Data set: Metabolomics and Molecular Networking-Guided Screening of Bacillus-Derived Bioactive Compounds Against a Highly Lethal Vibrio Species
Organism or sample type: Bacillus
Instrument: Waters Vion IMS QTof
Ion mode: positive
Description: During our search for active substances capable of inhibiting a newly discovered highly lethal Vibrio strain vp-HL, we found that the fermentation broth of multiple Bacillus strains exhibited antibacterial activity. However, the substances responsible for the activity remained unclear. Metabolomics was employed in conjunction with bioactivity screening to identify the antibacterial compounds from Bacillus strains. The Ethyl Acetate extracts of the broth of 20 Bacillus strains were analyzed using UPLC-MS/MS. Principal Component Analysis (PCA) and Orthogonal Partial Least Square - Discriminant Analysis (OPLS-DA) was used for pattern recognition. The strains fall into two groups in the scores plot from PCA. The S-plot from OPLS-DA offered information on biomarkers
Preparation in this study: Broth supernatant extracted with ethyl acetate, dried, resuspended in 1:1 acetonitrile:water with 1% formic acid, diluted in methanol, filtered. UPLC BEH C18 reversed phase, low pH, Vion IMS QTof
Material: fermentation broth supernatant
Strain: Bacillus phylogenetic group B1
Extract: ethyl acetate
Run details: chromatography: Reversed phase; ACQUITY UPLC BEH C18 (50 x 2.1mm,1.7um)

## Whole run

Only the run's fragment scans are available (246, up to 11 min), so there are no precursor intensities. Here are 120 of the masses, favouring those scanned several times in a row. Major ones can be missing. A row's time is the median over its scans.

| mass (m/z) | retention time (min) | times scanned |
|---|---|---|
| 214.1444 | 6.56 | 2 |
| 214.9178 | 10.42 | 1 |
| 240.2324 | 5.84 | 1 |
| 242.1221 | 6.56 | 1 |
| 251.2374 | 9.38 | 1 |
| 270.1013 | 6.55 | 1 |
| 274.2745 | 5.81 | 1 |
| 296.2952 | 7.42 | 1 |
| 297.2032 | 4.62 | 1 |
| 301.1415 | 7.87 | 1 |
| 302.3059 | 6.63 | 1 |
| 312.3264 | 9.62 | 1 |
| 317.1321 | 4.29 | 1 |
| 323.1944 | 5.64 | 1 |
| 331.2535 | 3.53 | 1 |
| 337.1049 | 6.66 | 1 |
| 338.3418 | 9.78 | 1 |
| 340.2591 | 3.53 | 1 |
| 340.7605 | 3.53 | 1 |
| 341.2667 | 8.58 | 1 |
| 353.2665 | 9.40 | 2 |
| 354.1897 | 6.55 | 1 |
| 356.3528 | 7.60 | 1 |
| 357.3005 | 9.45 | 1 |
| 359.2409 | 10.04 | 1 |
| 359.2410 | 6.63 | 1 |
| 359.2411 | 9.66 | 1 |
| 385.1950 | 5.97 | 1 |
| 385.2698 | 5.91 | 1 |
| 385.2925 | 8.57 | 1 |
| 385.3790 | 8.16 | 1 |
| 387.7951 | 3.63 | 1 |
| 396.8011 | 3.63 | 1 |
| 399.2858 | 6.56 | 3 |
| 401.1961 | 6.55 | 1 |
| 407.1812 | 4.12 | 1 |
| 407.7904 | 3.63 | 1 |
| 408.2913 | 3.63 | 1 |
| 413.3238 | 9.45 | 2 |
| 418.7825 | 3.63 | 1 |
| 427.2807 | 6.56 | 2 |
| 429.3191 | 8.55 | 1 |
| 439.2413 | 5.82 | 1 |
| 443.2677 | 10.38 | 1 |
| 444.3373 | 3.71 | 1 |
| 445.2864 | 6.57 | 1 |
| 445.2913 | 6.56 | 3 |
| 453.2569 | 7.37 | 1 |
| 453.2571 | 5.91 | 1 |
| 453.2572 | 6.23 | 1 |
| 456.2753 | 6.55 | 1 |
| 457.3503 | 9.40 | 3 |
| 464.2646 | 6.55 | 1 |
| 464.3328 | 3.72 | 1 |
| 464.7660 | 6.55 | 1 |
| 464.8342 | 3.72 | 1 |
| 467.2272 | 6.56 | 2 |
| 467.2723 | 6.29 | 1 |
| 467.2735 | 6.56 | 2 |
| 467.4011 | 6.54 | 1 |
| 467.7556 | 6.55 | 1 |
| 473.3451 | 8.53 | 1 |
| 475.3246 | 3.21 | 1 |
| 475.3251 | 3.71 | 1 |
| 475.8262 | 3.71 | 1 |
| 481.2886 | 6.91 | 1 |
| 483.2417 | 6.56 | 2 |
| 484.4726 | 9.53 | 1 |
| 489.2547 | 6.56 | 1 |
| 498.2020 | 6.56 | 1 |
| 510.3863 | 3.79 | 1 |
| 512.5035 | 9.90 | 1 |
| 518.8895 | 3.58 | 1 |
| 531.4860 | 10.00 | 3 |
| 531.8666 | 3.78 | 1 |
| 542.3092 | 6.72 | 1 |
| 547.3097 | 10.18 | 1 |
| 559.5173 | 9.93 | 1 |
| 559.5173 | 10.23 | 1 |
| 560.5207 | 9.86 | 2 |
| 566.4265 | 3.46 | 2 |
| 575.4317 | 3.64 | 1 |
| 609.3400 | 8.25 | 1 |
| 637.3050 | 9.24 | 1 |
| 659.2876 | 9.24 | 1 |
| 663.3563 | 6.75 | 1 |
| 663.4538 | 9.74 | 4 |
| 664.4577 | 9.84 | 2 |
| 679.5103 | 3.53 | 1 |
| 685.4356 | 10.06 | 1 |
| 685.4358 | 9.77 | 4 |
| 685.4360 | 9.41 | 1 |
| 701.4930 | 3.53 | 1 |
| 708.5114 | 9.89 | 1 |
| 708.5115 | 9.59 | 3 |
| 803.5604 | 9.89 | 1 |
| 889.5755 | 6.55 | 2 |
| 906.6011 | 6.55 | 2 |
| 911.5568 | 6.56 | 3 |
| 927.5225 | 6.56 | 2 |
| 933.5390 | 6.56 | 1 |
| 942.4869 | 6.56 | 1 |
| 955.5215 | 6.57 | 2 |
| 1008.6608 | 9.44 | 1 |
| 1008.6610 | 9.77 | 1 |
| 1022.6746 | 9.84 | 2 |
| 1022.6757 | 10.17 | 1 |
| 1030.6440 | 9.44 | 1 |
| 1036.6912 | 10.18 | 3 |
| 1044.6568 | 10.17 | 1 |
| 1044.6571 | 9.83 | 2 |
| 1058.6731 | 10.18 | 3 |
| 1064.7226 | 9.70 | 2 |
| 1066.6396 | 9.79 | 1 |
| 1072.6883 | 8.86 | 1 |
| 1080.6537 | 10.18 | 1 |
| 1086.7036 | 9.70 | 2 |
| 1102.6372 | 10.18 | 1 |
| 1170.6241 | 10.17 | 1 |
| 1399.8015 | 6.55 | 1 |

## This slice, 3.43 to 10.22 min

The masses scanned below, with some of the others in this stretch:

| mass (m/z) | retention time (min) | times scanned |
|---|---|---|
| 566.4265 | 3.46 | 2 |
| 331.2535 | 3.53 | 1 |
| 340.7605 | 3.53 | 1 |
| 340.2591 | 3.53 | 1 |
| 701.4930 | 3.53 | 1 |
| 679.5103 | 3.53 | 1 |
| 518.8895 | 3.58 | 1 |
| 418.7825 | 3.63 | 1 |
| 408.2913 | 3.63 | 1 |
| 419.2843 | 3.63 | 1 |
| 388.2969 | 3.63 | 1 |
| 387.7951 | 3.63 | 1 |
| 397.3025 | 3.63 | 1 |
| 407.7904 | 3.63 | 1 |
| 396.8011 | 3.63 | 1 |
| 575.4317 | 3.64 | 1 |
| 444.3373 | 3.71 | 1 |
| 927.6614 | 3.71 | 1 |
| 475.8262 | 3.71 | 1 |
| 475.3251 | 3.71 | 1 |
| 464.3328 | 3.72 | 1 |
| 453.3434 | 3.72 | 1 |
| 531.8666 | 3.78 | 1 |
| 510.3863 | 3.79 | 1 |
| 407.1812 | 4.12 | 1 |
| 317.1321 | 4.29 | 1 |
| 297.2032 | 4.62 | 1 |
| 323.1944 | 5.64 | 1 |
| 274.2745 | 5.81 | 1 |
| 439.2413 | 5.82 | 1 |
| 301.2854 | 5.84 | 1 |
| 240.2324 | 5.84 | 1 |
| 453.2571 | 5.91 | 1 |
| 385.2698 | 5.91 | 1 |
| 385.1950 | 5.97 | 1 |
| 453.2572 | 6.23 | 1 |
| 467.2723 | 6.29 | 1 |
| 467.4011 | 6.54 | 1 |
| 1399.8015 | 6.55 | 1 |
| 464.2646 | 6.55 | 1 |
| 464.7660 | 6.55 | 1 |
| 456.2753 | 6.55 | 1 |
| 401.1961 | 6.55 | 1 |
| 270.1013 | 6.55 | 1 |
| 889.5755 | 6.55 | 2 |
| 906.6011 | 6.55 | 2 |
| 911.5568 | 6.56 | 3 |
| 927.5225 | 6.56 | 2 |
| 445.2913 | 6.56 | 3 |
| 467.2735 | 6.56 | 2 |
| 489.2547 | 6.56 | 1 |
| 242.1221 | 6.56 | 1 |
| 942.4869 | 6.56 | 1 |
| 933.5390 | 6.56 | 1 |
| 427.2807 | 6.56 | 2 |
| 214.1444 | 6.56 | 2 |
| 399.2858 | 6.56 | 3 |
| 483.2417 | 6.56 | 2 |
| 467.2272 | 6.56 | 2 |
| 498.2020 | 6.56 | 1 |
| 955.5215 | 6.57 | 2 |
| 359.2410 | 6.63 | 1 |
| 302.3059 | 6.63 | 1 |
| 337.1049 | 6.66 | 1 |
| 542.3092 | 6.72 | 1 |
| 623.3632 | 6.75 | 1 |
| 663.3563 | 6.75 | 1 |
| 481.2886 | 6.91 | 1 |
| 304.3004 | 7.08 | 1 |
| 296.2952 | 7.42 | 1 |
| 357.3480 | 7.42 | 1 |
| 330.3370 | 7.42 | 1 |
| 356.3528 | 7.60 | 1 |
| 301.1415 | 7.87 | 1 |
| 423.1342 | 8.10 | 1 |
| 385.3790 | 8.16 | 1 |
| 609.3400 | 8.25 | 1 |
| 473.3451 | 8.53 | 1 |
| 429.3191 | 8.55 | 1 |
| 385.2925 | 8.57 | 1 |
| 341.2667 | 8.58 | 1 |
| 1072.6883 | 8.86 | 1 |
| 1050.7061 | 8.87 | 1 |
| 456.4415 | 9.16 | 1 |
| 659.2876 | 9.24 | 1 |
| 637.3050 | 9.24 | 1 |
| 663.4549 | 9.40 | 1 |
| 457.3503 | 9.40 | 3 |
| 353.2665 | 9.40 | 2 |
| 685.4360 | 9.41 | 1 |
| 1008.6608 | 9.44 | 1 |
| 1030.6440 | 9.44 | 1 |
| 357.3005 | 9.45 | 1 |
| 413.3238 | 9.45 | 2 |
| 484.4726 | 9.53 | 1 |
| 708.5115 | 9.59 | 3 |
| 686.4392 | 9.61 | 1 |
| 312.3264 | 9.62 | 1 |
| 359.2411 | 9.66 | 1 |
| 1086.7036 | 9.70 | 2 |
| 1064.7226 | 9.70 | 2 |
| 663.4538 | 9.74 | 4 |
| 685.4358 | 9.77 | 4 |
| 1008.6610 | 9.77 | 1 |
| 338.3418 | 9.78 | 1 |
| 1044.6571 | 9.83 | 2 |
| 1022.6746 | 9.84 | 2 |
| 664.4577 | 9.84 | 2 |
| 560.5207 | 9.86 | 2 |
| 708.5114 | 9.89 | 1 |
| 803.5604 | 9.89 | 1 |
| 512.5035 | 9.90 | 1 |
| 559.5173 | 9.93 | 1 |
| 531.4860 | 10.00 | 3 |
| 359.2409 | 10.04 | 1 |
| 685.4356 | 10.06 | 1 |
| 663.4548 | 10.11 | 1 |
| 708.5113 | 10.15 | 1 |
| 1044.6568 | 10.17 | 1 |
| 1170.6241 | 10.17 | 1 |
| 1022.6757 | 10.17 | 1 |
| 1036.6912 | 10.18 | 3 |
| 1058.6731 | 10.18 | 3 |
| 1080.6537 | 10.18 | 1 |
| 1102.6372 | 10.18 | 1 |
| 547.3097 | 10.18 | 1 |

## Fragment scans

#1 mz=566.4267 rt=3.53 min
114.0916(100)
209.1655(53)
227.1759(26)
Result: Tentatively O=C1CCCCCNC(=O)CCCCCNC(=O)CCCCCNC(=O)CCCCCNC(=O)CCCCCN1 (C30H55N5O5, [M+H]+). A better scan would help confirm this. Confidence 0.59.
Fragment ions: m/z 114.0916 C6H12NO+; m/z 209.1655 C12H21N2O+; m/z 227.1759 C12H23N2O2+
Structure candidates for C30H55N5O5 [M+H]+, most likely first: O=C1CCCCCNC(=O)CCCCCNC(=O)CCCCCNC(=O)CCCCCNC(=O)CCCCCN1 (59%); something else (41%)

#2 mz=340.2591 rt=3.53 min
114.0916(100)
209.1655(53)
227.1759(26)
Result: Ion formula probably C18H34N3O3+. Confidence 0.53.
Fragment ions: m/z 114.0916 C6H12NO+; m/z 209.1655 C12H21N2O+; m/z 227.1759 C12H23N2O2+
Structure candidates for C18H33N3O3 [M+H]+, most likely first: O=C1CCCCCNC(=O)CCCCCNC(=O)CCCCCN1 (16%); something else (84%)

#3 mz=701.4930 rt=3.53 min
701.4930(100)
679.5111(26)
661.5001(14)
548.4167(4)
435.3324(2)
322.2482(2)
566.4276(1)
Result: Ion formula probably C36H66N6NaO6+. This ion alone may not settle the call.

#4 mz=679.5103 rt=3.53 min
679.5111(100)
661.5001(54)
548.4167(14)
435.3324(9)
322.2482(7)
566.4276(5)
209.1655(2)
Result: Tentatively O=C1CCCCCNC(=O)CCCCCNC(=O)CCCCCNC(=O)CCCCCNC(=O)CCCCCNC(=O)CCCCCN1 (C36H66N6O6, [M+H]+). A better scan would help confirm this. Confidence 0.55.
Fragment ions: m/z 209.1655 C12H21N2O+; m/z 322.2482 C18H32N3O2+; m/z 435.3324 C24H43N4O3+; m/z 548.4167 C30H54N5O4+; m/z 566.4276 C30H56N5O5+; m/z 661.5001 C36H65N6O5+ loss of H2O; m/z 679.5111 C36H67N6O6+ (precursor)
Structure candidates for C36H66N6O6 [M+H]+, most likely first: O=C1CCCCCNC(=O)CCCCCNC(=O)CCCCCNC(=O)CCCCCNC(=O)CCCCCNC(=O)CCCCCN1 (55%); something else (45%)

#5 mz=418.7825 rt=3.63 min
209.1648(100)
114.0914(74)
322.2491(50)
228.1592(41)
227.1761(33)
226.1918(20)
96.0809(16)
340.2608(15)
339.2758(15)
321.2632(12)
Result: Fragments with one fitting formula: 114.0914 C6H12NO+, 96.0809 C6H10N+.

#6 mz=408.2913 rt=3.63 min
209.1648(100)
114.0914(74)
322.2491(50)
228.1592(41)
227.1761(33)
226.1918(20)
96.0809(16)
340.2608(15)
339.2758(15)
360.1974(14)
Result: Fragments with one fitting formula: 114.0914 C6H12NO+, 96.0809 C6H10N+.

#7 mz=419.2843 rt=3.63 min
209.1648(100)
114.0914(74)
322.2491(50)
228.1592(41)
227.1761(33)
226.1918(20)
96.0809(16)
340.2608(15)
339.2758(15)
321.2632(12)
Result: Fragments with one fitting formula: 114.0914 C6H12NO+, 96.0809 C6H10N+.

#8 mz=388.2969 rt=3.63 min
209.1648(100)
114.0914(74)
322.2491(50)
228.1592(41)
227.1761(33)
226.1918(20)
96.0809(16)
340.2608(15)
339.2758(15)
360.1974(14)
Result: Fragments with one fitting formula: 114.0914 C6H12NO+, 96.0809 C6H10N+.

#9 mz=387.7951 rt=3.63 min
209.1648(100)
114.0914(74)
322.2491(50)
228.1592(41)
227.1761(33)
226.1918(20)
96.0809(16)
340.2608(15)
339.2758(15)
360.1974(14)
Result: Fragments with one fitting formula: 114.0914 C6H12NO+, 96.0809 C6H10N+.

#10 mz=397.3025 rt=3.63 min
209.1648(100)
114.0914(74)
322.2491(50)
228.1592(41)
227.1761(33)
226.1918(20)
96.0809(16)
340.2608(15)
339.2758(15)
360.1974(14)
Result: Fragments with one fitting formula: 114.0914 C6H12NO+, 96.0809 C6H10N+.

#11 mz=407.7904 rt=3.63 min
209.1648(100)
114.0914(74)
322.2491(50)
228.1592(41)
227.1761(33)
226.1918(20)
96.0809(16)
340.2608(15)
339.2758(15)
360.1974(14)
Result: Fragments with one fitting formula: 114.0914 C6H12NO+, 96.0809 C6H10N+.

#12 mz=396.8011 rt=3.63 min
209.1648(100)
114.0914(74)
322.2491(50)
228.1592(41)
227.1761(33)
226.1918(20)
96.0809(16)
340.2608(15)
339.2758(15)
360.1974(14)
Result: Fragments with one fitting formula: 114.0914 C6H12NO+, 96.0809 C6H10N+.

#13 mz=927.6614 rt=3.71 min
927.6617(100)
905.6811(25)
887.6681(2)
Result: Composition C48H88N8NaO8+; not identified further. This ion alone may not settle the call.

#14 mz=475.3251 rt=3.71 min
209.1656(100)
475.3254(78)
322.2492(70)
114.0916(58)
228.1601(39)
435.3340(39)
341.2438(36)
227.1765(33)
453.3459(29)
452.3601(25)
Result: Likely O=C1CCCCCNC(=O)CCCCCNC(=O)CCCCCNC(=O)CCCCCN1 (C24H44N4O4, [M+Na]+). Confidence 0.73. Class: Lactams. This ion alone may not settle the call.
Fragment ions: m/z 114.0916 C6H12NO+; m/z 209.1656 C12H21N2O+; m/z 228.1601 C12H22NO3+; m/z 435.3340 C24H43N4O3+ loss of HNaO; m/z 475.3254 C24H44N4NaO4+ (precursor)

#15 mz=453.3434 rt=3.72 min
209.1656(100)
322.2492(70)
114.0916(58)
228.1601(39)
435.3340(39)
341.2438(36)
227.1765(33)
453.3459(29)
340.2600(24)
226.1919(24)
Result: Comes out with scan 14, and together they fit one molecule, C24H44N4O4, as [M+Na]+ there and [M+H]+ here. So this ion is probably C24H45N4O4+.
Fragment ions: m/z 114.0916 C6H12NO+; m/z 209.1656 C12H21N2O+; m/z 226.1919 C12H24N3O+; m/z 227.1765 C12H23N2O2+; m/z 228.1601 C12H22NO3+; m/z 322.2492 C18H32N3O2+; m/z 340.2600 C18H34N3O3+; m/z 341.2438 C18H33N2O4+; m/z 435.3340 C24H43N4O3+ loss of H2O; m/z 453.3459 C24H45N4O4+ (precursor)

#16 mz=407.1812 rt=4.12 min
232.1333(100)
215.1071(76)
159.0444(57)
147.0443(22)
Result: Composition C20H27N2O7+; not identified further. This ion alone may not settle the call. Confidence 0.96.
Fragment ions: m/z 147.0443 C9H7O2+; m/z 159.0444 C10H7O2+; m/z 215.1071 C14H15O2+; m/z 232.1333 C14H18NO2+

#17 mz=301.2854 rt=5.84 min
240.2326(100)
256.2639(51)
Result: Composition C17H37N2O2+; not identified further. A better scan would help confirm this. Confidence 0.91.
Fragment ions: m/z 240.2326 C15H30NO+ loss of C2H7NO; m/z 256.2639 C16H34NO+ loss of CH3NO

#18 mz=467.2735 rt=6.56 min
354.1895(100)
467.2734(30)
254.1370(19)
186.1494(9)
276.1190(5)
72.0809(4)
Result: C22H40N2NaO7+; most likely C22H40N2O7 as [M+Na]+. No structure assigned. Confidence 0.98.
Fragment ions: m/z 72.0809 C4H10N+; m/z 186.1494 C10H20NO2+; m/z 254.1370 C11H21NNaO4+; m/z 467.2734 C22H40N2NaO7+ (precursor)

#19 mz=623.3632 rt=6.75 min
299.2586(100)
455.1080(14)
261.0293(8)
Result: Ion formula probably C30H55O13+. Confidence 0.83.
Fragment ions: m/z 299.2586 C18H35O3+
Structure candidates for C30H54O13 [M+H]+, most likely first: 17-hydroxyoctadec-9-enoic acid 17-O-sophoroside, CC(CCCCCCC=CCCCCCCCC(=O)O)OC1OC(CO)C(O)C(O)C1OC1OC(CO)C(O)C(O)C1O (20%); 18-hydroxyoctadec-9-enoic acid 18-O-sophoroside, O=C(O)CCCCCCCC=CCCCCCCCCOC1OC(CO)C(O)C(O)C1OC1OC(CO)C(O)C(O)C1O (8%); something else (72%)

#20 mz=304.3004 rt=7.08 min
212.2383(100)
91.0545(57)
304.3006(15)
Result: Benzododecinium, CCCCCCCCCCCC[N+](C)(C)Cc1ccccc1 or a close isomer (C21H38N, [M]+). Confidence 0.97. Class: Benzene and substituted derivatives.
Fragment ions: m/z 91.0545 C7H7+; m/z 212.2383 C14H30N+ loss of C7H8; m/z 304.3006 C21H38N+ (precursor)

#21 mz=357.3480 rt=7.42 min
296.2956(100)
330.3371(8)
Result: Composition C21H45N2O2+; not identified further. Confidence 0.99.
Fragment ions: m/z 296.2956 C19H38NO+ loss of C2H7NO; m/z 330.3371 C20H44NO2+ loss of HCN

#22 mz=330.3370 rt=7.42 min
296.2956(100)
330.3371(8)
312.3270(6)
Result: Composition C20H44NO2+; not identified further. Confidence 0.98.
Fragment ions: m/z 296.2956 C19H38NO+; m/z 312.3270 C20H42NO+ loss of H2O; m/z 330.3371 C20H44NO2+ (precursor)

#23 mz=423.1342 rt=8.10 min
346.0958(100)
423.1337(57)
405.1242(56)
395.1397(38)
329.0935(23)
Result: C26H19N2O4+; most likely C26H18N2O4 as [M+H]+. No structure assigned. Confidence 0.97.
Fragment ions: m/z 329.0935 C20H13N2O3+ loss of C6H6O; m/z 346.0958 C20H14N2O4+•; m/z 395.1397 C25H19N2O3+ loss of CO; m/z 405.1242 C26H17N2O3+ loss of H2O; m/z 423.1337 C26H19N2O4+ (precursor)
Structure candidates for C26H18N2O4 [M+H]+, most likely first: 1,5-dianilino-4,8-dihydroxyanthracene-9,10-dione, O=C1c2c(O)ccc(Nc3ccccc3)c2C(=O)c2c(O)ccc(Nc3ccccc3)c21 (16%); 1,4-dianilino-5,8-dihydroxyanthracene-9,10-dione, O=C1c2c(O)ccc(O)c2C(=O)c2c(Nc3ccccc3)ccc(Nc3ccccc3)c21 (9%); 1,8-dianilino-4,5-dihydroxyanthracene-9,10-dione, O=C1c2c(O)ccc(Nc3ccccc3)c2C(=O)c2c(Nc3ccccc3)ccc(O)c21 (7%); 1,4-diamino-2,3-diphenoxyanthracene-9,10-dione, Nc1c(Oc2ccccc2)c(Oc2ccccc2)c(N)c2c1C(=O)c1ccccc1C2=O (7%); something else (61%)

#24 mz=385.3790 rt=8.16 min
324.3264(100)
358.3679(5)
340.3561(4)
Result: Composition C23H49N2O2+; not identified further. Confidence 0.98.
Fragment ions: m/z 324.3264 C21H42NO+ loss of C2H7NO; m/z 340.3561 C22H46NO+ loss of CH3NO; m/z 358.3679 C22H48NO2+ loss of HCN

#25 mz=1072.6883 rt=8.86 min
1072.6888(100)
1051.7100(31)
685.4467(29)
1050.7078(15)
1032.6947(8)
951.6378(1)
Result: Composition C54H95N7NaO13+; not identified further. This ion alone may not settle the call.

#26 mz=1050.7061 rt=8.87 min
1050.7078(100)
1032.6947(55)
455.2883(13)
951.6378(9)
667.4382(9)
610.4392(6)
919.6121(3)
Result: Ion formula probably C54H96N7O13+. Confidence 0.69.
Fragment ions: m/z 951.6378 C49H87N6O12+ loss of C5H9NO; m/z 1032.6947 C54H94N7O12+ loss of H2O; m/z 1050.7078 C54H96N7O13+ (precursor)
Structure candidates for C54H95N7O13 [M+H]+, most likely first: CCCCCCCCCCCCCCCC1CC(O)=NC(CCC(=O)O)C(O)=NC(CC(C)C)C(O)=NC(CC(C)C)C(O)=NC(C)C(O)=NC(CC(=O)O)C(O)=NC(CC(C)C)C(O)=NC(CC(C)C)C(=O)O1 (39%); pumilacidin A, CCC(C)C1N=C(O)C(CC(C)C)N=C(O)C(CC(=O)O)N=C(O)C(CC(C)C)N=C(O)C(CC(C)C)N=C(O)C(CC(C)C)N=C(O)C(CCC(=O)O)N=C(O)CC(CCCCCCCCCC(C)C)OC1=O (4%); Surfactin D, CC(C)CCCCCCCCCCC1CC(=O)NC(CCC(=O)O)C(=O)NC(CC(C)C)C(=O)NC(CC(C)C)C(=O)NC(C(C)C)C(=O)NC(CC(=O)O)C(=O)NC(CC(C)C)C(=O)NC(CC(C)C)C(=O)O1 (4%); Daitocidin B1, CCCCCCCCCCCCC1CC(O)=NC(CCC(=O)O)C(O)=NC(CC(C)C)C(O)=NC(CC(C)C)C(O)=NC(CC(C)C)C(O)=NC(CC(=O)O)C(O)=NC(CC(C)C)C(O)=NC(C(C)CC)C(=O)O1 (3%); CC(C)CCCCCCCCCCC1CC(O)=NC(CCC(=O)O)C(O)=NC(CC(C)C)C(O)=NC(CC(C)C)C(O)=NC(CC(C)C)C(O)=NC(CC(=O)O)C(O)=NC(CC(C)C)C(O)=NC(C(C)C)C(=O)O1 (3%); something else (47%)

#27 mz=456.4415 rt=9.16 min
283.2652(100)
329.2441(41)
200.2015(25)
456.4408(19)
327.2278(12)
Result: Ion formula probably C28H58NO3+. A better scan would help confirm this.

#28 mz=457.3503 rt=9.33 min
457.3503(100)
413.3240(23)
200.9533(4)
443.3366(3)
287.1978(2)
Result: C24H50NaO6+; most likely C24H50O6 as [M+Na]+. No structure assigned. Confidence 0.71.
Fragment ions: m/z 443.3366 C23H48NaO6+ loss of CH2; m/z 457.3503 C24H50NaO6+ (precursor)
Structure candidates for C24H50O6 [M+Na]+, most likely first: CCCCCCCCCCCCCCOCCOCCOCCOCCOCCO (45%); CCCCCCCCCCCCOCC(C)OCC(C)OCCOCCOCCO (4%); something else (51%)

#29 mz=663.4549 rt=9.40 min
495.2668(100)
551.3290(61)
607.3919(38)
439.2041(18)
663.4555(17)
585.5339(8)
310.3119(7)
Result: Likely Tris(2,4-di-tert-butylphenyl)phosphate, CC(C)(C)c1ccc(OP(=O)(Oc2ccc(C(C)(C)C)cc2C(C)(C)C)Oc2ccc(C(C)(C)C)cc2C(C)(C)C)c(C(C)(C)C)c1 (C42H63O4P, [M+H]+). Confidence 0.79.
Fragment ions: m/z 439.2041 C26H32O4P+; m/z 495.2668 C30H40O4P+; m/z 551.3290 C34H48O4P+; m/z 607.3919 C38H56O4P+ loss of C4H8; m/z 663.4555 C42H64O4P+ (precursor)
Structure candidates for C42H63O4P [M+H]+, most likely first: Tris(2,4-di-tert-butylphenyl)phosphate, CC(C)(C)c1ccc(OP(=O)(Oc2ccc(C(C)(C)C)cc2C(C)(C)C)Oc2ccc(C(C)(C)C)cc2C(C)(C)C)c(C(C)(C)C)c1 (79%); tris(3,5-ditert-butylphenyl) phosphate, CC(C)(C)c1cc(OP(=O)(Oc2cc(C(C)(C)C)cc(C(C)(C)C)c2)Oc2cc(C(C)(C)C)cc(C(C)(C)C)c2)cc(C(C)(C)C)c1 (4%); something else (17%)

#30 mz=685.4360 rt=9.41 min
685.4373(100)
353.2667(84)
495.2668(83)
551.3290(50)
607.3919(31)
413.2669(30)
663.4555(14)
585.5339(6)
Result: Comes out with scan 29, and together they fit one molecule, C42H63O4P, as [M+H]+ there and [M+Na]+ here. That would make the ion C42H63NaO4P+.
Fragment ions: m/z 495.2668 C30H40O4P+; m/z 685.4373 C42H63NaO4P+ (precursor)

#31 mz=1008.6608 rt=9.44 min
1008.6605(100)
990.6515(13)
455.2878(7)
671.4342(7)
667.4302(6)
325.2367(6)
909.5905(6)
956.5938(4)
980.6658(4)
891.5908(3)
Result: Likely Surfactin A, CC(C)CCCCCCCC1CC(=O)NC(CCC(=O)O)C(=O)NC(CC(C)C)C(=O)NC(CC(C)C)C(=O)NC(C(C)C)C(=O)NC(CC(=O)O)C(=O)NC(CC(C)C)C(=O)NC(CC(C)C)C(=O)O1 or a close isomer (C51H89N7O13, [M+H]+). Confidence 0.74.
Fragment ions: m/z 325.2367 C19H33O4+; m/z 909.5905 C46H81N6O12+ loss of C5H9NO; m/z 980.6658 C50H90N7O12+ loss of CO; m/z 990.6515 C51H88N7O12+ loss of H2O; m/z 1008.6605 C51H90N7O13+ (precursor)
Structure candidates for C51H89N7O13 [M+H]+, most likely first: Surfactin A, CC(C)CCCCCCCC1CC(=O)NC(CCC(=O)O)C(=O)NC(CC(C)C)C(=O)NC(CC(C)C)C(=O)NC(C(C)C)C(=O)NC(CC(=O)O)C(=O)NC(CC(C)C)C(=O)NC(CC(C)C)C(=O)O1 (43%); CCC(C)CCCCCCC1CC(=O)NC(CCC(=O)O)C(=O)NC(CC(C)C)C(=O)NC(CC(C)C)C(=O)NC(C(C)C)C(=O)NC(CC(=O)O)C(=O)NC(CC(C)C)C(=O)NC(CC(C)C)C(=O)O1 (10%); APD I component b, CCCCCCCCCCC1CC(O)=NC(CCC(=O)O)C(O)=NC(CC(C)C)C(O)=NC(CC(C)C)C(O)=NC(C(C)C)C(O)=NC(CC(=O)O)C(O)=NC(CC(C)C)C(O)=NC(CC(C)C)C(=O)O1 (3%); something else (44%)

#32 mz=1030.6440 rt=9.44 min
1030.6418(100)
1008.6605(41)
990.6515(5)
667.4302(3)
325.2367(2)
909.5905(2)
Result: Appears at about the same time as scan 31, and the two masses fit one molecule, C51H89N7O13, as [M+H]+ there and [M+Na]+ here. The ion is then C51H89N7NaO13+.

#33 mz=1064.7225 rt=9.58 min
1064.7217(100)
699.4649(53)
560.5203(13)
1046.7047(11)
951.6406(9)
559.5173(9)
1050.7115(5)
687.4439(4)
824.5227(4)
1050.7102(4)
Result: C55H98N7O13+; most likely C55H97N7O13 as [M+H]+. No structure assigned. Confidence 0.74. Class: Peptidomimetics.
Fragment ions: m/z 824.5227 C43H74N3O12+; m/z 1050.7102 C54H96N7O13+ loss of CH2; m/z 1050.7115 C54H96N7O13+ loss of CH2; m/z 1064.7217 C55H98N7O13+ (precursor)

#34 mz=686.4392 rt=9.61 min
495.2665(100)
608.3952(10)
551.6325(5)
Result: Tentatively Tris(2,4-di-tert-butylphenyl)phosphate, CC(C)(C)c1ccc(OP(=O)(Oc2ccc(C(C)(C)C)cc2C(C)(C)C)Oc2ccc(C(C)(C)C)cc2C(C)(C)C)c(C(C)(C)C)c1 or a related isomer (C42H63O4P, [M+Na]+). The selected precursor is its M+1 isotope peak. Confidence 0.58.

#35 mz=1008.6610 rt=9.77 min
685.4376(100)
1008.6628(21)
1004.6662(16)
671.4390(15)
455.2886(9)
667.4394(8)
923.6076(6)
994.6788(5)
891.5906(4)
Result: Ion formula probably C51H90N7O13+. Confidence 0.57.
Fragment ions: m/z 923.6076 C47H83N6O12+ loss of C4H7NO; m/z 1008.6628 C51H90N7O13+ (precursor)

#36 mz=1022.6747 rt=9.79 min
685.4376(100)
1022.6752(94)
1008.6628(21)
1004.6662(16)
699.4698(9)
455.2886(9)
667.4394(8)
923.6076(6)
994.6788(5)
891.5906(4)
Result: Surfactin B, CC(C)CCCCCCCCC1CC(=O)NC(CCC(=O)O)C(=O)NC(CC(C)C)C(=O)NC(CC(C)C)C(=O)NC(C(C)C)C(=O)NC(CC(=O)O)C(=O)NC(CC(C)C)C(=O)NC(CC(C)C)C(=O)O1 or a close isomer (C52H91N7O13, [M+H]+). Confidence 0.91.
Fragment ions: m/z 923.6076 C47H83N6O12+ loss of C5H9NO; m/z 994.6788 C51H92N7O12+ loss of CO; m/z 1004.6662 C52H90N7O12+ loss of H2O; m/z 1008.6628 C51H90N7O13+ loss of CH2; m/z 1022.6752 C52H92N7O13+ (precursor)

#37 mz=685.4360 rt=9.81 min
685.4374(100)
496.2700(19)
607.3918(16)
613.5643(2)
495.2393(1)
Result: C42H63NaO4P+; most likely C42H63O4P as [M+Na]+. No structure assigned. This ion alone may not settle the call. Confidence 0.73.
Fragment ions: m/z 496.2700 C28H42NaO4P+•; m/z 685.4374 C42H63NaO4P+ (precursor)

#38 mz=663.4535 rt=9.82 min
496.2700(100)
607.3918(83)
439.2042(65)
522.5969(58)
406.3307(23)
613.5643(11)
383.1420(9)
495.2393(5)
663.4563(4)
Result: Appears at about the same time as scan 37, and together they fit one molecule, C42H63O4P, as [M+Na]+ there and [M+H]+ here. The ion is then C42H64O4P+.

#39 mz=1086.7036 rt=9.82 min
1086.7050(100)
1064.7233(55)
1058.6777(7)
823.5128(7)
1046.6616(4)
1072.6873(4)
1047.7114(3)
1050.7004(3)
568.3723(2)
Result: This mass peaks at the same time as that of scan 33, and the two masses fit one molecule, C55H97N7O13, as [M+H]+ there and [M+Na]+ here. That would make the ion C55H97N7NaO13+.

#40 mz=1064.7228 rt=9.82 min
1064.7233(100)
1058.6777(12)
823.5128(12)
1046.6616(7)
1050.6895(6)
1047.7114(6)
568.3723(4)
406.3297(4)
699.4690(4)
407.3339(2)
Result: Ion formula probably C55H98N7O13+. A better scan would help confirm this.

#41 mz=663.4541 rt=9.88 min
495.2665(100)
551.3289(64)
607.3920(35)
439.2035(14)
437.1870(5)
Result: Elutes with scan 37, and the two masses fit one molecule, C42H63O4P, as [M+Na]+ there and [M+H]+ here. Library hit: Tris(2,4-di-tert-butylphenyl)phosphate; C42H63O4P; [M+H]+; CC(C)(C)c1ccc(OP(=O)(Oc2ccc(C(C)(C)C)cc2C(C)(C)C)Oc2ccc(C(C)(C)C)cc2C(C)(C)C)c(C(C)(C)C)c1.
Fragment ions: m/z 439.2035 C26H32O4P+; m/z 495.2665 C30H40O4P+; m/z 551.3289 C34H48O4P+; m/z 607.3920 C38H56O4P+ loss of C4H8

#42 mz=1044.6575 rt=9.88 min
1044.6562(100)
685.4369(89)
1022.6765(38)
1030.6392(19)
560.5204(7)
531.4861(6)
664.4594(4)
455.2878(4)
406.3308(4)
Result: Comes out with scan 36, and the two masses fit one molecule, C52H91N7O13, as [M+H]+ there and [M+Na]+ here. Likely Surfactin B, CC(C)CCCCCCCCC1CC(=O)NC(CCC(=O)O)C(=O)NC(CC(C)C)C(=O)NC(CC(C)C)C(=O)NC(C(C)C)C(=O)NC(CC(=O)O)C(=O)NC(CC(C)C)C(=O)NC(CC(C)C)C(=O)O1 or a close isomer (C52H91N7O13, [M+Na]+). Confidence 0.76.
Fragment ions: m/z 1030.6392 C51H89N7NaO13+ loss of CH2; m/z 1044.6562 C52H91N7NaO13+ (precursor)

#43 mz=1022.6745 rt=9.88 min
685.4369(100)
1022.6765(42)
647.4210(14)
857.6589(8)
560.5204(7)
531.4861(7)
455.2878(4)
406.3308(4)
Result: Ion formula probably C52H92N7O13+. Confidence 0.64.

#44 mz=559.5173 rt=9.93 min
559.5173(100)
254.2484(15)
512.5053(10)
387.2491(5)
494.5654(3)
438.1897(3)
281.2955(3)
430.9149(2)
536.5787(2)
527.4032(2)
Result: Ion formula probably C34H68N2NaO2+. This ion alone may not settle the call. Confidence 0.76.
Fragment ions: m/z 254.2484 C16H32NO+; m/z 281.2955 C18H37N2+; m/z 559.5173 C34H68N2NaO2+ (precursor)

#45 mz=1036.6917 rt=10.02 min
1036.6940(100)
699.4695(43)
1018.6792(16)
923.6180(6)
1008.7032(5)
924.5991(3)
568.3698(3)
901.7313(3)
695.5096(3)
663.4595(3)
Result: Tentatively Pumilacidin B, CC(C)CCCCCCCCCC1CC(=O)NC(CCC(=O)O)C(=O)NC(CC(C)C)C(=O)NC(CC(C)C)C(=O)NC(CC(C)C)C(=O)NC(CC(=O)O)C(=O)NC(CC(C)C)C(=O)NC(C(C)C)C(=O)O1 or a related isomer (C53H93N7O13, [M+H]+). Confidence 0.53. Class: Peptidomimetics.
Fragment ions: m/z 1018.6792 C53H92N7O12+ loss of H2O; m/z 1036.6940 C53H94N7O13+ (precursor)

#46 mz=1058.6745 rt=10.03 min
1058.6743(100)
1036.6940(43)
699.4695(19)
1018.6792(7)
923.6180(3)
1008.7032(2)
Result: Appears at about the same time as scan 45, and the two masses fit one molecule, C53H93N7O13, as [M+H]+ there and [M+Na]+ here. So this ion is probably C53H93N7NaO13+.

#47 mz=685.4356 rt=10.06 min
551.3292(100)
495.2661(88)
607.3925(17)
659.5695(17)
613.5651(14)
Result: Tentatively Tris(2,4-di-tert-butylphenyl)phosphate, CC(C)(C)c1ccc(OP(=O)(Oc2ccc(C(C)(C)C)cc2C(C)(C)C)Oc2ccc(C(C)(C)C)cc2C(C)(C)C)c(C(C)(C)C)c1 or a related isomer (C42H63O4P, [M+Na]+). Confidence 0.70.
Fragment ions: m/z 607.3925 C38H56O4P+ loss of C4H7Na
Structure candidates for C42H63O4P [M+Na]+, most likely first: Tris(2,4-di-tert-butylphenyl)phosphate, CC(C)(C)c1ccc(OP(=O)(Oc2ccc(C(C)(C)C)cc2C(C)(C)C)Oc2ccc(C(C)(C)C)cc2C(C)(C)C)c(C(C)(C)C)c1 (27%); something else (73%)

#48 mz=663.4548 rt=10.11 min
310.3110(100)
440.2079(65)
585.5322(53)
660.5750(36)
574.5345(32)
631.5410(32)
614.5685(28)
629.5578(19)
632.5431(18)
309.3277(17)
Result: Appears at about the same time as scan 47, and together they fit one molecule, C42H63O4P, as [M+Na]+ there and [M+H]+ here. That would make the ion C42H64O4P+.

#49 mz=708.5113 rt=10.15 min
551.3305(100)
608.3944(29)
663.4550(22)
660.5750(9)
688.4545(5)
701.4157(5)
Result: Neutral losses: C2H7N to 663.4550. Ranked ion formulas (unconfirmed): C44H71NO4P+ 0.11.

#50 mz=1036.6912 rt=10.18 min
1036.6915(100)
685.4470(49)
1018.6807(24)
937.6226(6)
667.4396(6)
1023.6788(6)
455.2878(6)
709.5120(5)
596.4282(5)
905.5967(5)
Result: Composition C53H94N7O13+; not identified further. Confidence 1.00.
Fragment ions: m/z 937.6226 C48H85N6O12+ loss of C5H9NO; m/z 1018.6807 C53H92N7O12+ loss of H2O; m/z 1023.6788 C52H93N7O13+•; m/z 1036.6915 C53H94N7O13+ (precursor)

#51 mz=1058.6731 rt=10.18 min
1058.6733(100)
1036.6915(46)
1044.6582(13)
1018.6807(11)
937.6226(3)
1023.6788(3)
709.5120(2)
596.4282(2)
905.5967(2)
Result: Elutes with scan 45, and the two masses fit one molecule, C53H93N7O13, as [M+H]+ there and [M+Na]+ here. The ion is then C53H93N7NaO13+.

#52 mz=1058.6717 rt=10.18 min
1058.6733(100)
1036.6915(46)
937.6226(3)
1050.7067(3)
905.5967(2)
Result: Elutes with scan 45, and the two masses fit one molecule, C53H93N7O13, as [M+H]+ there and [M+Na]+ here. The ion is then C53H93N7NaO13+.

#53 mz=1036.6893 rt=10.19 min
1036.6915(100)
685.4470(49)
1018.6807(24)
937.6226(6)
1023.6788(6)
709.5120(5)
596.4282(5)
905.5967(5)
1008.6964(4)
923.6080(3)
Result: C53H94N7O13+; most likely C53H93N7O13 as [M+H]+. No structure assigned. Confidence 0.78.
Fragment ions: m/z 937.6226 C48H85N6O12+ loss of C5H9NO; m/z 1008.6964 C52H94N7O12+ loss of CO; m/z 1018.6807 C53H92N7O12+ loss of H2O; m/z 1023.6788 C52H93N7O13+•; m/z 1036.6915 C53H94N7O13+ (precursor)

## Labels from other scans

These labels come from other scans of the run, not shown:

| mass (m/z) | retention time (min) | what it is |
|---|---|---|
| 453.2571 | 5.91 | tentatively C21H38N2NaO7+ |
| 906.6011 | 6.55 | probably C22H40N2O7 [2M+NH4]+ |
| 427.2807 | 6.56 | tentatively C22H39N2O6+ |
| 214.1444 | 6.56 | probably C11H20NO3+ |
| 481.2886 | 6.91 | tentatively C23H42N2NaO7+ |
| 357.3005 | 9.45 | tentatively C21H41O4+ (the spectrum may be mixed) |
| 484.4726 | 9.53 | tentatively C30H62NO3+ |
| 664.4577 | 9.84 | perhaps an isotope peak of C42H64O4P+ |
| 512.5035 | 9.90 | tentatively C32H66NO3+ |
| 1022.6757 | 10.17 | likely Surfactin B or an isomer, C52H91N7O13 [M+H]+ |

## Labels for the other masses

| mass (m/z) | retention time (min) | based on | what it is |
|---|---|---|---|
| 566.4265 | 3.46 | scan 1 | tentatively O=C1CCCCCNC(=O)CCCCCNC(=O)CCCCCNC(=O)CCCCCNC(=O)CCCCCN1, C30H55N5O5 [M+H]+, usually a lab contaminant |
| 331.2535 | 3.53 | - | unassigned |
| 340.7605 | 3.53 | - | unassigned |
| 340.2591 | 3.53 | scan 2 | tentatively C18H34N3O3+ |
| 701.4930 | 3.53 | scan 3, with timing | probably [M+Na]+ of the molecule that gives 679.5103 (C36H66N6O6), usually a lab contaminant |
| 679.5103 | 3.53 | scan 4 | tentatively O=C1CCCCCNC(=O)CCCCCNC(=O)CCCCCNC(=O)CCCCCNC(=O)CCCCCNC(=O)CCCCCN1, C36H66N6O6 [M+H]+, usually a lab contaminant |
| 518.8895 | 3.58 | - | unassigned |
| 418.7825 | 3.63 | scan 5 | unassigned |
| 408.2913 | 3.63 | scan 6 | unassigned |
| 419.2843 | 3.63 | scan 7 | unassigned |
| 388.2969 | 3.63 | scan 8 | unassigned |
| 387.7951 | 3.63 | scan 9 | unassigned |
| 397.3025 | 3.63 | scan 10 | unassigned |
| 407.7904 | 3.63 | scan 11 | unassigned |
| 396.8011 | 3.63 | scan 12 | unassigned |
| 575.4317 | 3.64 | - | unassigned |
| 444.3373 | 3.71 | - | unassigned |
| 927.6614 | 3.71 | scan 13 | probably C48H88N8NaO8+ |
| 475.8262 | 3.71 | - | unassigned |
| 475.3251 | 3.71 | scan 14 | likely O=C1CCCCCNC(=O)CCCCCNC(=O)CCCCCNC(=O)CCCCCN1, C24H44N4O4 [M+Na]+, usually a lab contaminant |
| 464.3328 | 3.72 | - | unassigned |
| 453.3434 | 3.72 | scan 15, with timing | probably [M+H]+ of the molecule that gives 475.3251 (likely O=C1CCCCCNC(=O)CCCCCNC(=O)CCCCCNC(=O)CCCCCN1), usually a lab contaminant |
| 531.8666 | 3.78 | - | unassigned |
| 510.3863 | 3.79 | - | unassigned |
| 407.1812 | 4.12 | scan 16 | probably C20H27N2O7+ |
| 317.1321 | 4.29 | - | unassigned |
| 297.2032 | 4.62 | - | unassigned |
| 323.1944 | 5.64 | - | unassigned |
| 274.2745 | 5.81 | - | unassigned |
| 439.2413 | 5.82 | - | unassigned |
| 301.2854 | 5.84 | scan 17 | probably C17H37N2O2+ |
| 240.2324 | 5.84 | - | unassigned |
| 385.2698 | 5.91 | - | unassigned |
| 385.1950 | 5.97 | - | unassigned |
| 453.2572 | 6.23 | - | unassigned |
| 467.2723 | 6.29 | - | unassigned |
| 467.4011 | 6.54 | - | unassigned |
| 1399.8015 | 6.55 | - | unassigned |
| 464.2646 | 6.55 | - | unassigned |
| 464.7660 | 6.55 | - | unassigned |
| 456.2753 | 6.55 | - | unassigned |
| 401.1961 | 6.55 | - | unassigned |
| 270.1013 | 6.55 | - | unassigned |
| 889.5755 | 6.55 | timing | probably [2M+H]+ of the molecule that gives 467.2735 (C22H40N2O7) |
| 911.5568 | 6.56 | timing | probably [2M+Na]+ of the molecule that gives 467.2735 (C22H40N2O7) |
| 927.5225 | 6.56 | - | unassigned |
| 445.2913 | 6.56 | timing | probably [M+H]+ of the molecule that gives 467.2735 (C22H40N2O7) |
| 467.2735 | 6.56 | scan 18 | probably C22H40N2O7 [M+Na]+ |
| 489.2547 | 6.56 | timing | probably [M+2Na-H]+ of the molecule that gives 467.2735 (C22H40N2O7) |
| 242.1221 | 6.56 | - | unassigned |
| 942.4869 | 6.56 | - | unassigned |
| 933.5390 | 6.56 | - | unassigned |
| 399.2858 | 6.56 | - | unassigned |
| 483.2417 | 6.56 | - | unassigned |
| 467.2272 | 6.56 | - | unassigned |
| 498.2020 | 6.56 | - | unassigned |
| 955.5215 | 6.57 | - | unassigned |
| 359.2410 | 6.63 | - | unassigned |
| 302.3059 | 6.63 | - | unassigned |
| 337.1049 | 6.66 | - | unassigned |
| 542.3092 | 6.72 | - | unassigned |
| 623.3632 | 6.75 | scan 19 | tentatively C30H55O13+ |
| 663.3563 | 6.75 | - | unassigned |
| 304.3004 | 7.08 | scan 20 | Benzododecinium or an isomer, C21H38N [M]+, usually a lab contaminant |
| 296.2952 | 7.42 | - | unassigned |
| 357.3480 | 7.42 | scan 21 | C21H45N2O2+ |
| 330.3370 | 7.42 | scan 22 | C20H44NO2+ |
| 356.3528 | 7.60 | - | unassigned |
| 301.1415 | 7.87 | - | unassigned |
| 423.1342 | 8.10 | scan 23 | probably C26H18N2O4 [M+H]+ |
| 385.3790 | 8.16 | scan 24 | C23H49N2O2+ |
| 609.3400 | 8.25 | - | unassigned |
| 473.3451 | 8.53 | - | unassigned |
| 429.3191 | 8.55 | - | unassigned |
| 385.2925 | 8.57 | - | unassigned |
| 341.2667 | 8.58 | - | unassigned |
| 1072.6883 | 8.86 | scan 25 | probably C54H95N7NaO13+ |
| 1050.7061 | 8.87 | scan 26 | tentatively C54H96N7O13+ |
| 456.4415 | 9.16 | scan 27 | tentatively C28H58NO3+ |
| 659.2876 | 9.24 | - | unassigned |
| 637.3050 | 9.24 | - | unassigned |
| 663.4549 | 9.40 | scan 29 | likely Tris(2,4-di-tert-butylphenyl)phosphate, C42H63O4P [M+H]+, usually a lab contaminant |
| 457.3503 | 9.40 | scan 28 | probably C24H50O6 [M+Na]+, in a PEG-type series, so probably a contaminant |
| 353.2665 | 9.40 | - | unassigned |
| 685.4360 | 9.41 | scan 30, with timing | probably [M+Na]+ of the molecule that gives 663.4549 (likely Tris(2,4-di-tert-butylphenyl)phosphate), usually a lab contaminant |
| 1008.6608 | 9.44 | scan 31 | likely Surfactin A or an isomer, C51H89N7O13 [M+H]+ |
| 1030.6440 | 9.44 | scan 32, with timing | probably [M+Na]+ of the molecule that gives 1008.6608 (likely Surfactin A or an isomer) |
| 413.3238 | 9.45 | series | likely a PEG-type polymer or detergent, one of a series 44.026 Da apart in neutral mass |
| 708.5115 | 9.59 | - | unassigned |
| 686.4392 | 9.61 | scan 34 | perhaps an isotope peak of C42H63NaO4P+ |
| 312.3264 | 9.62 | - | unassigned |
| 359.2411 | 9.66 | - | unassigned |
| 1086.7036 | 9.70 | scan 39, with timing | probably [M+Na]+ of the molecule that gives 1064.7226 (C55H97N7O13) |
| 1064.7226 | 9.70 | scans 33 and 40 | probably C55H97N7O13 [M+H]+ |
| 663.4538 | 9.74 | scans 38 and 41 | putatively Tris(2,4-di-tert-butylphenyl)phosphate, C42H63O4P [M+H]+, usually a lab contaminant |
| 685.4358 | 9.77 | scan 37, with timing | probably [M+Na]+ of the molecule that gives 663.4538 (putatively Tris(2,4-di-tert-butylphenyl)phosphate), usually a lab contaminant |
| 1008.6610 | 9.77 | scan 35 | tentatively C51H90N7O13+ |
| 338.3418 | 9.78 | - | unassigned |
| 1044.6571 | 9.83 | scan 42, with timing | probably [M+Na]+ of the molecule that gives 1022.6746 (Surfactin B or an isomer) |
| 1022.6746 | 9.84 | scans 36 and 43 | Surfactin B or an isomer, C52H91N7O13 [M+H]+ |
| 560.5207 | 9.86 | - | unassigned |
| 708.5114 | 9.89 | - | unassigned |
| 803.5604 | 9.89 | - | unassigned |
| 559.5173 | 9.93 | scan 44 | tentatively C34H68N2NaO2+ |
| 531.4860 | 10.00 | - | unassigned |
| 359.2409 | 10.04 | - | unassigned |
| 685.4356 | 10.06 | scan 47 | tentatively Tris(2,4-di-tert-butylphenyl)phosphate or an isomer, C42H63O4P [M+Na]+, usually a lab contaminant |
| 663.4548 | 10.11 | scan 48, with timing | probably [M+H]+ of the molecule that gives 685.4356 (tentatively Tris(2,4-di-tert-butylphenyl)phosphate or an isomer), usually a lab contaminant |
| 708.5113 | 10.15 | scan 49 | unassigned |
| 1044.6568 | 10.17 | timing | probably [M+Na]+ of the molecule that gives 1022.6757 (likely Surfactin B or an isomer) |
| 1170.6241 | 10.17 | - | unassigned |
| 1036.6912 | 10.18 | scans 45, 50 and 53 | tentatively Pumilacidin B or an isomer, C53H93N7O13 [M+H]+ |
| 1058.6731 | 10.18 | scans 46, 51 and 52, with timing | probably [M+Na]+ of the molecule that gives 1036.6912 (tentatively Pumilacidin B or an isomer) |
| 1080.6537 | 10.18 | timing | probably [M+2Na-H]+ of the molecule that gives 1036.6912 (tentatively Pumilacidin B or an isomer) |
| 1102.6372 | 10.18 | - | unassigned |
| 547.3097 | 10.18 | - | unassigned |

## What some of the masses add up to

- At 3.53 min, 2 masses probably come from one molecule, tentatively O=C1CCCCCNC(=O)CCCCCNC(=O)CCCCCNC(=O)CCCCCNC(=O)CCCCCNC(=O)CCCCCN1 (C36H66N6O6), usually a lab contaminant: 679.5103 [M+H]+ and 701.4930 [M+Na]+.
- At 3.71 min, 2 masses probably come from one molecule, likely O=C1CCCCCNC(=O)CCCCCNC(=O)CCCCCNC(=O)CCCCCN1 (C24H44N4O4), usually a lab contaminant: 475.3251 [M+Na]+ and 453.3434 [M+H]+.
- At 6.56 min, 5 masses probably come from one molecule, C22H40N2O7: 467.2735 [M+Na]+, 445.2913 [M+H]+, 489.2547 [M+2Na-H]+, 889.5755 [2M+H]+ and 911.5568 [2M+Na]+.
- At 9.40 min, 2 masses probably come from one molecule, likely Tris(2,4-di-tert-butylphenyl)phosphate (C42H63O4P), usually a lab contaminant: 663.4549 [M+H]+ and 685.4360 [M+Na]+.
- At 9.44 min, 2 masses probably come from one molecule, likely Surfactin A or an isomer (C51H89N7O13): 1008.6608 [M+H]+ and 1030.6440 [M+Na]+.
- At 9.70 min, 2 masses probably come from one molecule, C55H97N7O13: 1064.7226 [M+H]+ and 1086.7036 [M+Na]+.
- At 9.74 min, 2 masses probably come from one molecule, putatively Tris(2,4-di-tert-butylphenyl)phosphate (C42H63O4P), usually a lab contaminant: 663.4538 [M+H]+ and 685.4358 [M+Na]+.
- At 9.84 min, 2 masses probably come from one molecule, Surfactin B or an isomer (C52H91N7O13): 1022.6746 [M+H]+ and 1044.6571 [M+Na]+.
- At 10.06 min, 2 masses probably come from one molecule, tentatively Tris(2,4-di-tert-butylphenyl)phosphate or an isomer (C42H63O4P), usually a lab contaminant: 685.4356 [M+Na]+ and 663.4548 [M+H]+.
- At 10.17 min, 2 masses probably come from one molecule, likely Surfactin B or an isomer (C52H91N7O13): 1022.6757 [M+H]+ and 1044.6568 [M+Na]+.
- At 10.18 min, 3 masses probably come from one molecule, tentatively Pumilacidin B or an isomer (C53H93N7O13): 1036.6912 [M+H]+, 1058.6731 [M+Na]+ and 1080.6537 [M+2Na-H]+.